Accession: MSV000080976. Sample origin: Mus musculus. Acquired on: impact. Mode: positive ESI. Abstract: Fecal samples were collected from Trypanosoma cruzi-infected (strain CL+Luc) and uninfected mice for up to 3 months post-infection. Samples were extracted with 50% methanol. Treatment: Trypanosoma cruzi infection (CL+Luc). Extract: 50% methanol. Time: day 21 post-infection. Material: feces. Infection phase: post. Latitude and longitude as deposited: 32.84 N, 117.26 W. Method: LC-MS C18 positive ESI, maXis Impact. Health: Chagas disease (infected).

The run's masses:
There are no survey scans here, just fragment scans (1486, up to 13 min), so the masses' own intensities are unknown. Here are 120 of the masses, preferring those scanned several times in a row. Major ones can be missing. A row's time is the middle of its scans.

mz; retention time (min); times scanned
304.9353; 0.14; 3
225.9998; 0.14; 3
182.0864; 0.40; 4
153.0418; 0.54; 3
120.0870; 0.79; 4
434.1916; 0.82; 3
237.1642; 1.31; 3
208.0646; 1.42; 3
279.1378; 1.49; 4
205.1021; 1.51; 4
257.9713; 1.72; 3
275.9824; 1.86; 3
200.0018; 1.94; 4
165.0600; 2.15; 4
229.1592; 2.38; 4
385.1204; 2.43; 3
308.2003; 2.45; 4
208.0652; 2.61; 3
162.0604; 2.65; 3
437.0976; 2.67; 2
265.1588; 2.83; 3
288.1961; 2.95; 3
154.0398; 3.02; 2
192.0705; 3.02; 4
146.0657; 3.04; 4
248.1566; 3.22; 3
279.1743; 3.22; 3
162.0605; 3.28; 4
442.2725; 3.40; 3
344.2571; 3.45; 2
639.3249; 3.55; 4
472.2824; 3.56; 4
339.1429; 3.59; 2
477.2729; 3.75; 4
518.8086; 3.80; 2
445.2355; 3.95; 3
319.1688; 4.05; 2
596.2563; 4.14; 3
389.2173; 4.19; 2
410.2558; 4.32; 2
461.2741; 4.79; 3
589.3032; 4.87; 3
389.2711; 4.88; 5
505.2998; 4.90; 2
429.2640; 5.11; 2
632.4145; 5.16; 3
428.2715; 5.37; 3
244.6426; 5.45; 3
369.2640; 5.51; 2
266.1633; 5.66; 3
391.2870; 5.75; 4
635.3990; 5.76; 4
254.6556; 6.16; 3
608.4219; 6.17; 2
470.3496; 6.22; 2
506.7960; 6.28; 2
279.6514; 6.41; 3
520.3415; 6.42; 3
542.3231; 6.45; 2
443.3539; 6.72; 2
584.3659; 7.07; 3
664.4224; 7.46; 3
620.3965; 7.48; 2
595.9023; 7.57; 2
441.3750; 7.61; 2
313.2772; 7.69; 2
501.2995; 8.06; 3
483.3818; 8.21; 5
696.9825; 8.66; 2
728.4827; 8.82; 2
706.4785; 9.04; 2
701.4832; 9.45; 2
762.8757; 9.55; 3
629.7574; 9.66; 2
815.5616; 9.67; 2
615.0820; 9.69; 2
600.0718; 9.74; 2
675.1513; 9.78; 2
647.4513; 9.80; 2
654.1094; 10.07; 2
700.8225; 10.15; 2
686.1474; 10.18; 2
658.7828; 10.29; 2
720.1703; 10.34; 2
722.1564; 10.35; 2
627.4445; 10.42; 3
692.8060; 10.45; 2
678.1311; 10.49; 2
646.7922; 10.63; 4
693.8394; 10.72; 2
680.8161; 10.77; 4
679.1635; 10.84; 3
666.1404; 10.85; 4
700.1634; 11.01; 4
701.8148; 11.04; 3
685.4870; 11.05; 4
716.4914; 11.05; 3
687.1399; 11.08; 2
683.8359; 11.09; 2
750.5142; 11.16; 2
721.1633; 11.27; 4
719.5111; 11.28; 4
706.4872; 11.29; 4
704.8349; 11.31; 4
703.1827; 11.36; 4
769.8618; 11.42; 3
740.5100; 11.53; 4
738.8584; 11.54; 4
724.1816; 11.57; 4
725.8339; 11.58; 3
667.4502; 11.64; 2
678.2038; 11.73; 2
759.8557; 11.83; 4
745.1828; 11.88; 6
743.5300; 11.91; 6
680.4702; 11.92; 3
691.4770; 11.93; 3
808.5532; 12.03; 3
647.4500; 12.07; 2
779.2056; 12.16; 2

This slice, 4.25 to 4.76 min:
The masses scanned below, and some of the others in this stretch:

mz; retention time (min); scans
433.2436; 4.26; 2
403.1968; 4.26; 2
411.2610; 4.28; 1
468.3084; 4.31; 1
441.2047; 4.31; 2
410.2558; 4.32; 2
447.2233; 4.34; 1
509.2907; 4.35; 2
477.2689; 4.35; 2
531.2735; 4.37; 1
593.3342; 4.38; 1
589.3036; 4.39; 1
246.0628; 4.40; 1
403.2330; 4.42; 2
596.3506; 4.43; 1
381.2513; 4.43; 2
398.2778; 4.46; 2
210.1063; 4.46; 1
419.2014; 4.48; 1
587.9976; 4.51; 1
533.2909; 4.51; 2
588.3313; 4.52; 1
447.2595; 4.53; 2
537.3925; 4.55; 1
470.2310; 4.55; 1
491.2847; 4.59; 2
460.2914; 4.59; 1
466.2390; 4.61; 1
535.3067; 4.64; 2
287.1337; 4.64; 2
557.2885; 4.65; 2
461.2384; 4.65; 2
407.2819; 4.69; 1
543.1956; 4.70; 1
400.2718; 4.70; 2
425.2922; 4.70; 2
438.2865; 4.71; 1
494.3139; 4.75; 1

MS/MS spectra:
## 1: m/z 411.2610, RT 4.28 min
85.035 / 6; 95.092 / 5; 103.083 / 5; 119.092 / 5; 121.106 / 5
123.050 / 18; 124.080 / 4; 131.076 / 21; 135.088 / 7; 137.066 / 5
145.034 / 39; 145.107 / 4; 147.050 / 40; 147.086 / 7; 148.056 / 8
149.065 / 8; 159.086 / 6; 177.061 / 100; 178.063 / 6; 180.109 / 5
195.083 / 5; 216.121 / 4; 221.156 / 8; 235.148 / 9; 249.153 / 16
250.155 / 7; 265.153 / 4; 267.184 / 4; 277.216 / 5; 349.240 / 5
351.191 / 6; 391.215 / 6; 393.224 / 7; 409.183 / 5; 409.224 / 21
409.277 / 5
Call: Tentative composition C19H39O9+. Another ion of the same compound would help confirm this.

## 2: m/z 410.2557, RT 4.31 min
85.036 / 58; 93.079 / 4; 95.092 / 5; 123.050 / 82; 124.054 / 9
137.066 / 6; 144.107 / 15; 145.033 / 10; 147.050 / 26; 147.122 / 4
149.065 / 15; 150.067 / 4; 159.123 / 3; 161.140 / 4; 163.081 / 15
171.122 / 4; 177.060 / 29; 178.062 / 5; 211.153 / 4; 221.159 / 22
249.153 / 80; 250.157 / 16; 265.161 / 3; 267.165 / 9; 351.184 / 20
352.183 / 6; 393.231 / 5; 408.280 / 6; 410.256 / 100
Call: Tentative composition C22H36NO6+. Much of the strong signal is not assigned to this ion.

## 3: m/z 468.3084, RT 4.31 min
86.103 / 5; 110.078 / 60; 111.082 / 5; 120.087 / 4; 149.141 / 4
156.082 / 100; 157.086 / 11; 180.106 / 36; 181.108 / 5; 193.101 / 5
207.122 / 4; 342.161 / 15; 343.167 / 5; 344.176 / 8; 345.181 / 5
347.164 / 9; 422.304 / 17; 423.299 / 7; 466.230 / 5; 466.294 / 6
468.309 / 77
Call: Composition C24H42N3O6+; not identified further. This scan alone may not settle the call.

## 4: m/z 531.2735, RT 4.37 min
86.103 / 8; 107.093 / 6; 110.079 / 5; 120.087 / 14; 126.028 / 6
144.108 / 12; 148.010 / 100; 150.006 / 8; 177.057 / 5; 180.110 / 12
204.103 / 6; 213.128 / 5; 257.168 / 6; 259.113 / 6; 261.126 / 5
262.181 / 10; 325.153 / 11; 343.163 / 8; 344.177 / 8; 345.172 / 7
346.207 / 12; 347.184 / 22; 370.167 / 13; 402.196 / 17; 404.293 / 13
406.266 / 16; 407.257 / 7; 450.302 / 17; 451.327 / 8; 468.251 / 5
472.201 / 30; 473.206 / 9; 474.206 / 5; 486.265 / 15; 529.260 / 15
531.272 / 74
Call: Ion C23H44N2NaO8S+, likely [M+Na]+ of C23H44N2O8S; structure open. Confidence 0.85.
Structure candidates for C23H44N2O8S [M+Na]+, most likely first:
  0.20 C[N+](C)(C)CC(CC(=O)[O-])OC(=O)CCCCCCCCCCCCC(=O)NCCS(=O)(=O)O (in silico)
  0.80 something else
Peaks:
  m/z 150.006 C3H4NO6+
  m/z 177.057 C10H9O3+
  m/z 204.103 C12H14NO2+
  m/z 344.177 C13H30NO7S+
  m/z 370.167 C16H29NNaO5S+
  m/z 406.266 C20H40NO5S+
  m/z 472.201 C20H35NNaO8S+ (loss of C3H9N)
  m/z 531.272 C23H44N2NaO8S+ precursor

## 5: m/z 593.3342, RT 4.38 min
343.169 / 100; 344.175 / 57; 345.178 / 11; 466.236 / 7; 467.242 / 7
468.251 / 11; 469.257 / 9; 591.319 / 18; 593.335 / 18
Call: Ion C33H45N4O6+, likely [M+H]+ of C33H44N4O6; structure open. Confidence 0.88. Class: Tetrapyrroles and derivatives.
Structure candidates for C33H44N4O6 [M+H]+, most likely first:
  0.12 CCC1=C(C)C(=O)NC1CC1=NC(=Cc2[nH]c(CC3NC(=O)C(CC)C3C)c(C)c2CCC(=O)O)C(CCC(=O)O)=C1C (in silico)
  0.04 CCC=C(C)C(Cc1[nH]c(C=C2N=C(CC3NC(=O)C(C)=C3CC)C(C)=C2CCC(=O)O)c(CCC(=O)O)c1C)NC=O
  0.84 something else
Peaks:
  m/z 466.236 C26H32N3O5+
  m/z 467.242 C28H35O6+
  m/z 468.251 C26H34N3O5+
  m/z 469.257 C28H37O6+
  m/z 593.335 C33H45N4O6+ precursor

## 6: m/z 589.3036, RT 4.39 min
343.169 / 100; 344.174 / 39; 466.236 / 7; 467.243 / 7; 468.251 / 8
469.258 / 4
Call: [M+H]+ of C33H40N4O6; best candidate, uncertain: C=CC1=C(C)C(CC2=NC(=Cc3[nH]c(CC4NC(=O)C(C)=C4CC)c(C)c3CCC(=O)O)C(CCC(=O)O)=C2C)NC1=O. Confidence 0.55. Class: Tetrapyrroles and derivatives.
Structure candidates for C33H40N4O6 [M+H]+, most likely first:
  0.55 C=CC1=C(C)C(CC2=NC(=Cc3[nH]c(CC4NC(=O)C(C)=C4CC)c(C)c3CCC(=O)O)C(CCC(=O)O)=C2C)NC1=O
  0.45 something else
Peaks:
  m/z 466.236 C26H32N3O5+
  m/z 468.251 C26H34N3O5+

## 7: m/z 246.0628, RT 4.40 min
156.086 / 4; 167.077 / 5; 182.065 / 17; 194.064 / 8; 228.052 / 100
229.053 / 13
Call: Losses from the precursor: H2O to 228.052. Tentative formulas, best first: C10H16NO2S2+ 0.31.

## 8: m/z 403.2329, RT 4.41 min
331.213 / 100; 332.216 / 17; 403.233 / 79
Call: Ion C18H36NaO8+, likely [M+Na]+ of C18H36O8; structure open. Confidence 0.85.

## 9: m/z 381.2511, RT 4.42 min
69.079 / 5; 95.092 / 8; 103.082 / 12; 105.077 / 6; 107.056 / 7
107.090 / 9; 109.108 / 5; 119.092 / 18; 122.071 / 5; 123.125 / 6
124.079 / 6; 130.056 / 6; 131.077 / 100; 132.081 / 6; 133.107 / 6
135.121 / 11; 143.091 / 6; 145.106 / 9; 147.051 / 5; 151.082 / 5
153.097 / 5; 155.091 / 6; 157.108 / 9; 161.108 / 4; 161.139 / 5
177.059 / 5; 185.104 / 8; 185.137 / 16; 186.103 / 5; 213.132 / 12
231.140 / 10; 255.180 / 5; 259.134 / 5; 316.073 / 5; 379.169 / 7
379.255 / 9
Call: Appears at about the same time as scan 8, and together they fit one molecule, C18H36O8, as [M+Na]+ there and [M+H]+ here. That would make the ion C18H37O8+.

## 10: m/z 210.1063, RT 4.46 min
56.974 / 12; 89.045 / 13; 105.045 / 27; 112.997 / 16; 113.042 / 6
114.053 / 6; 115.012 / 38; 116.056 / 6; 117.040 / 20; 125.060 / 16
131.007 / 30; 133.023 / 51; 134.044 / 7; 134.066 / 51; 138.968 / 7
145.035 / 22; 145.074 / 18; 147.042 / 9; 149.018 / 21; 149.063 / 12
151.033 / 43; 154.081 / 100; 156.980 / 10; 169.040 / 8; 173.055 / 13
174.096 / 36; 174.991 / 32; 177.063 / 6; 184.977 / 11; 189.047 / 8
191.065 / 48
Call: Losses from the precursor: C3H9N to 151.033.

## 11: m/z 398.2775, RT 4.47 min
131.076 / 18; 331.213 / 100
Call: Appears at about the same time as scan 8, and together they fit one molecule, C18H36O8, as [M+Na]+ there and [M+NH4]+ here. The ion is then C18H40NO8+.
Peaks:
  m/z 331.213 C17H31O6+

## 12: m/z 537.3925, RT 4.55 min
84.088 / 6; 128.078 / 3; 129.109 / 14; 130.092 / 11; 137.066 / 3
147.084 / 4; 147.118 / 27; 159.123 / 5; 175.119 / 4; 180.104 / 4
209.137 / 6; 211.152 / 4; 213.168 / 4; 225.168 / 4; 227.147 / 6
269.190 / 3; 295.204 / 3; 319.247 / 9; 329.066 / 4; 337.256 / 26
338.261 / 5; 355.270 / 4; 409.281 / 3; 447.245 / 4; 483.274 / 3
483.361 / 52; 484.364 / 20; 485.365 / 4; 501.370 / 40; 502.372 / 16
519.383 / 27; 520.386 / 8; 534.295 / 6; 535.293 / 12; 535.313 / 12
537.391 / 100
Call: [M+H]+ of C30H52N2O6; best candidate, uncertain: Lys-CA, CC(CCC(=O)NC(CCCCN)C(=O)O)C1CCC2C3C(O)CC4CC(O)CCC4(C)C3CC(O)C12C. Confidence 0.53. Class: Steroids and steroid derivatives.
Structure candidates for C30H52N2O6 [M+H]+, most likely first:
  0.53 Lys-CA, CC(CCC(=O)NC(CCCCN)C(=O)O)C1CCC2C3C(O)CC4CC(O)CCC4(C)C3CC(O)C12C
  0.47 something else
Peaks:
  m/z 147.118 C11H15+
  m/z 180.104 C10H14NO2+
  m/z 295.204 C16H27N2O3+
  m/z 319.247 C17H35O5+
  m/z 483.361 C30H47N2O3+ (loss of 3 H2O)
  m/z 501.370 C30H49N2O4+ (loss of 2 H2O)
  m/z 519.383 C30H51N2O5+ (loss of H2O)
  m/z 537.391 C30H53N2O6+ precursor

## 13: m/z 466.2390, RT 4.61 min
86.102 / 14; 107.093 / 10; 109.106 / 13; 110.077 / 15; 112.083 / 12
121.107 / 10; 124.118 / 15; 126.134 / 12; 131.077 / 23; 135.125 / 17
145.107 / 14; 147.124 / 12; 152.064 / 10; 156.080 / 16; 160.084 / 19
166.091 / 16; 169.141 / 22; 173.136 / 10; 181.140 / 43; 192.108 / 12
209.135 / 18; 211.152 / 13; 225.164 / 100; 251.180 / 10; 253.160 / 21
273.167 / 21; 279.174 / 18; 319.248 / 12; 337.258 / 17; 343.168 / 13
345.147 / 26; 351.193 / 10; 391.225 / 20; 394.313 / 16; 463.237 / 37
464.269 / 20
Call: Ion C23H36N3O5S+, likely [M+H]+ of C23H35N3O5S; structure open. This scan alone may not settle the call. Confidence 0.82.
Peaks:
  m/z 145.107 C8H17S+
  m/z 156.080 C11H10N+
  m/z 166.091 C6H16NO2S+
  m/z 173.136 C10H21S+
  m/z 211.152 C13H23S+
  m/z 225.164 C17H21+

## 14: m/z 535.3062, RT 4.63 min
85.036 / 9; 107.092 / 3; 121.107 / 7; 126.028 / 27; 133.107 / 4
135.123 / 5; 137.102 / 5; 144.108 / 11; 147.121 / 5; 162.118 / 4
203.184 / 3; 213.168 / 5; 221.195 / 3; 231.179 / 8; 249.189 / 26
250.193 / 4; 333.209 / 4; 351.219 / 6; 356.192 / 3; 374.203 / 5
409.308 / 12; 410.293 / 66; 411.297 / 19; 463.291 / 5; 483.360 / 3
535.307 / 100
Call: Tentative composition C25H47N2O8S+. Confidence 0.64.
Structure candidates for C25H46N2O8S [M+H]+, most likely first:
  0.22 C[N+](C)(C)CC(CC(=O)[O-])OC(=O)CCCCCCCC=CCCCCCC(=O)NCCS(=O)(=O)O (in silico)
  0.78 something else
Peaks:
  m/z 147.121 C8H19S+
  m/z 203.184 C12H27S+
  m/z 213.168 C13H25S+
  m/z 231.179 C13H27OS+
  m/z 249.189 C13H29O2S+
  m/z 333.209 C17H33O4S+
  m/z 356.192 C18H30NO4S+
  m/z 374.203 C18H32NO5S+
  m/z 463.291 C22H43N2O6S+ (loss of C3H4O2)
  m/z 535.307 C25H47N2O8S+ precursor

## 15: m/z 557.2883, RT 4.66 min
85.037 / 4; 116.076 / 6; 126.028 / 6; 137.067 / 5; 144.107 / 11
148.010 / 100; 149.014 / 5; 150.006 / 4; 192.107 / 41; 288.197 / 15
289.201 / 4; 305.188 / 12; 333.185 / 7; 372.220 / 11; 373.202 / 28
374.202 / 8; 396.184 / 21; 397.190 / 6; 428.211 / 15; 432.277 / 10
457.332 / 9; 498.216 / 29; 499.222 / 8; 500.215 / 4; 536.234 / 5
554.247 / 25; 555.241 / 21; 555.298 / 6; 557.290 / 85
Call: Tentative composition C25H46N2NaO8S+. Another ion of the same compound would help confirm this. Confidence 0.67.
Peaks:
  m/z 150.006 C3H4NO6+
  m/z 192.107 C8H18NO2S+
  m/z 396.184 C18H31NNaO5S+
  m/z 457.332 C24H45N2O6+ (loss of CHNaO2S)
  m/z 498.216 C22H37NNaO8S+ (loss of C3H9N)
  m/z 557.290 C25H46N2NaO8S+ precursor

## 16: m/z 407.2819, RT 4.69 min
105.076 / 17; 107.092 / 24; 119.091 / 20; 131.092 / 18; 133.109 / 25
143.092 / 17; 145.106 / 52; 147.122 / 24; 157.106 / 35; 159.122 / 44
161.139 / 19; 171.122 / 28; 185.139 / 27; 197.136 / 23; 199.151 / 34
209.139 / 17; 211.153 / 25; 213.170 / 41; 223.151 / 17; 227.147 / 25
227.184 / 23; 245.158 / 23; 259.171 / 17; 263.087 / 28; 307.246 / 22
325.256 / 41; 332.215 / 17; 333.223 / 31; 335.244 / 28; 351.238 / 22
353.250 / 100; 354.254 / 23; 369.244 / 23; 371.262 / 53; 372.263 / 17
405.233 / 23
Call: Composition C24H39O5+; not identified further. This scan alone may not settle the call. Much of the strong signal is not assigned to this ion.

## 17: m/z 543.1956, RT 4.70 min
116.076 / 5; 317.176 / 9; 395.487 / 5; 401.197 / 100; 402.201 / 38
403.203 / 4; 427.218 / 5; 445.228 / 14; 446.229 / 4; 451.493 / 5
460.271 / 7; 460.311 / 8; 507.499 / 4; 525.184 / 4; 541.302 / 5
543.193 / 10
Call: Tentative formulas, best first: C31H31N2O5S+ 0.21.

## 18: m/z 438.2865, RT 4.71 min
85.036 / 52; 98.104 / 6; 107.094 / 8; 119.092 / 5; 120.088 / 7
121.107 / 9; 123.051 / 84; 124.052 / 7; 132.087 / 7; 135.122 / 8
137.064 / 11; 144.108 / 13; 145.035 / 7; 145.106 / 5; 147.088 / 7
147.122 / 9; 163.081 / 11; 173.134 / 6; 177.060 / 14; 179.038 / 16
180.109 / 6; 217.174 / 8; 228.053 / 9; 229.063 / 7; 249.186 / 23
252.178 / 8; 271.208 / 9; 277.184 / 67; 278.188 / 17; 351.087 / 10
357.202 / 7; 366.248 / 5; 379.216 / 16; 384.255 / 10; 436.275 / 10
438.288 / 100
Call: Tentative composition C24H40NO6+.

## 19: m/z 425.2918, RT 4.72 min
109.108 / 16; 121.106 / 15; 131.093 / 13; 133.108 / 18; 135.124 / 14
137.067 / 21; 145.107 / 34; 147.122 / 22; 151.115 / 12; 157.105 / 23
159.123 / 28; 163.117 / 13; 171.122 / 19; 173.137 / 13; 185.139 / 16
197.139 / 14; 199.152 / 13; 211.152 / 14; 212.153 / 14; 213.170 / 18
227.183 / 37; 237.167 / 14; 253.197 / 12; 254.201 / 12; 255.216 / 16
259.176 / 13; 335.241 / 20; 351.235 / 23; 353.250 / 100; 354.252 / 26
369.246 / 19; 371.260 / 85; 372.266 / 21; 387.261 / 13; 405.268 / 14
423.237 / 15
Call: Composition C24H41O6+; not identified further. Much of the strong signal is not assigned to this ion.

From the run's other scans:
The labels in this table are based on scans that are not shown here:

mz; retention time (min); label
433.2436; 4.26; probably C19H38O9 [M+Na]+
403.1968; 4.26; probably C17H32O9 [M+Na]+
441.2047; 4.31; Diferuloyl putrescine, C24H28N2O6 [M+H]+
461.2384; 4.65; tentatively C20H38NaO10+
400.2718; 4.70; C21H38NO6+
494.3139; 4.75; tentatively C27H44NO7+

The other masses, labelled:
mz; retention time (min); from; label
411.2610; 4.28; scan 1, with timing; probably [M+H]+ of the molecule that gives 433.2436 (C19H38O9)
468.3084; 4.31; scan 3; probably C24H42N3O6+
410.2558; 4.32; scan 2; tentatively C22H36NO6+ (the spectrum may be mixed)
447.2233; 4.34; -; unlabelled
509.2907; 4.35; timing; probably [M+H]+ of the molecule that gives 531.2735 (C23H44N2O8S)
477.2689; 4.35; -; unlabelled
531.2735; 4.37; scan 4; probably C23H44N2O8S [M+Na]+
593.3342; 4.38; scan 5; probably C33H44N4O6 [M+H]+
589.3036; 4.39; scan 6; tentatively C=CC1=C(C)C(CC2=NC(=Cc3[nH]c(CC4NC(=O)C(C)=C4CC)c(C)c3CCC(=O)O)C(CCC(=O)O)=C2C)NC1=O, C33H40N4O6 [M+H]+
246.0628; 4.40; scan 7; unlabelled
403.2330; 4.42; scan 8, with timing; probably [M+Na]+ of the molecule that gives 398.2778 (C18H36O8)
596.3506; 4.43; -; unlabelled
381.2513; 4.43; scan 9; tentatively C18H37O8+ (the spectrum may be mixed)
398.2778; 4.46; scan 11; probably C18H36O8 [M+NH4]+
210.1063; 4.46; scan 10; unlabelled
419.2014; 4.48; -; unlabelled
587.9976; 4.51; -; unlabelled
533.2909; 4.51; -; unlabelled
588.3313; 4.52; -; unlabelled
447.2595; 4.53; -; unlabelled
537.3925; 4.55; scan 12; tentatively Lys-CA, C30H52N2O6 [M+H]+
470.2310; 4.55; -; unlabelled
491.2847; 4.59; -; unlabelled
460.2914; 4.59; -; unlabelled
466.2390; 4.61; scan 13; probably C23H35N3O5S [M+H]+
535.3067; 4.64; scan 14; tentatively C25H47N2O8S+
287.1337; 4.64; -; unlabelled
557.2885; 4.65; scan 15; tentatively C25H46N2NaO8S+
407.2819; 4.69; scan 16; probably C24H39O5+ (the spectrum may be mixed)
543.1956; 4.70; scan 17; unlabelled
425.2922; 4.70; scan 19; probably C24H41O6+ (the spectrum may be mixed)
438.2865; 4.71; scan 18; tentatively C24H40NO6+

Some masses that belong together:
- At 4.26 min, 2 masses probably come from one molecule, C19H38O9: 433.2436 [M+Na]+ and 411.2610 [M+H]+.
- At 4.37 min, 2 masses probably come from one molecule, C23H44N2O8S: 531.2735 [M+Na]+ and 509.2907 [M+H]+.
- At 4.46 min, 2 masses probably come from one molecule, C18H36O8: 398.2778 [M+NH4]+ and 403.2330 [M+Na]+.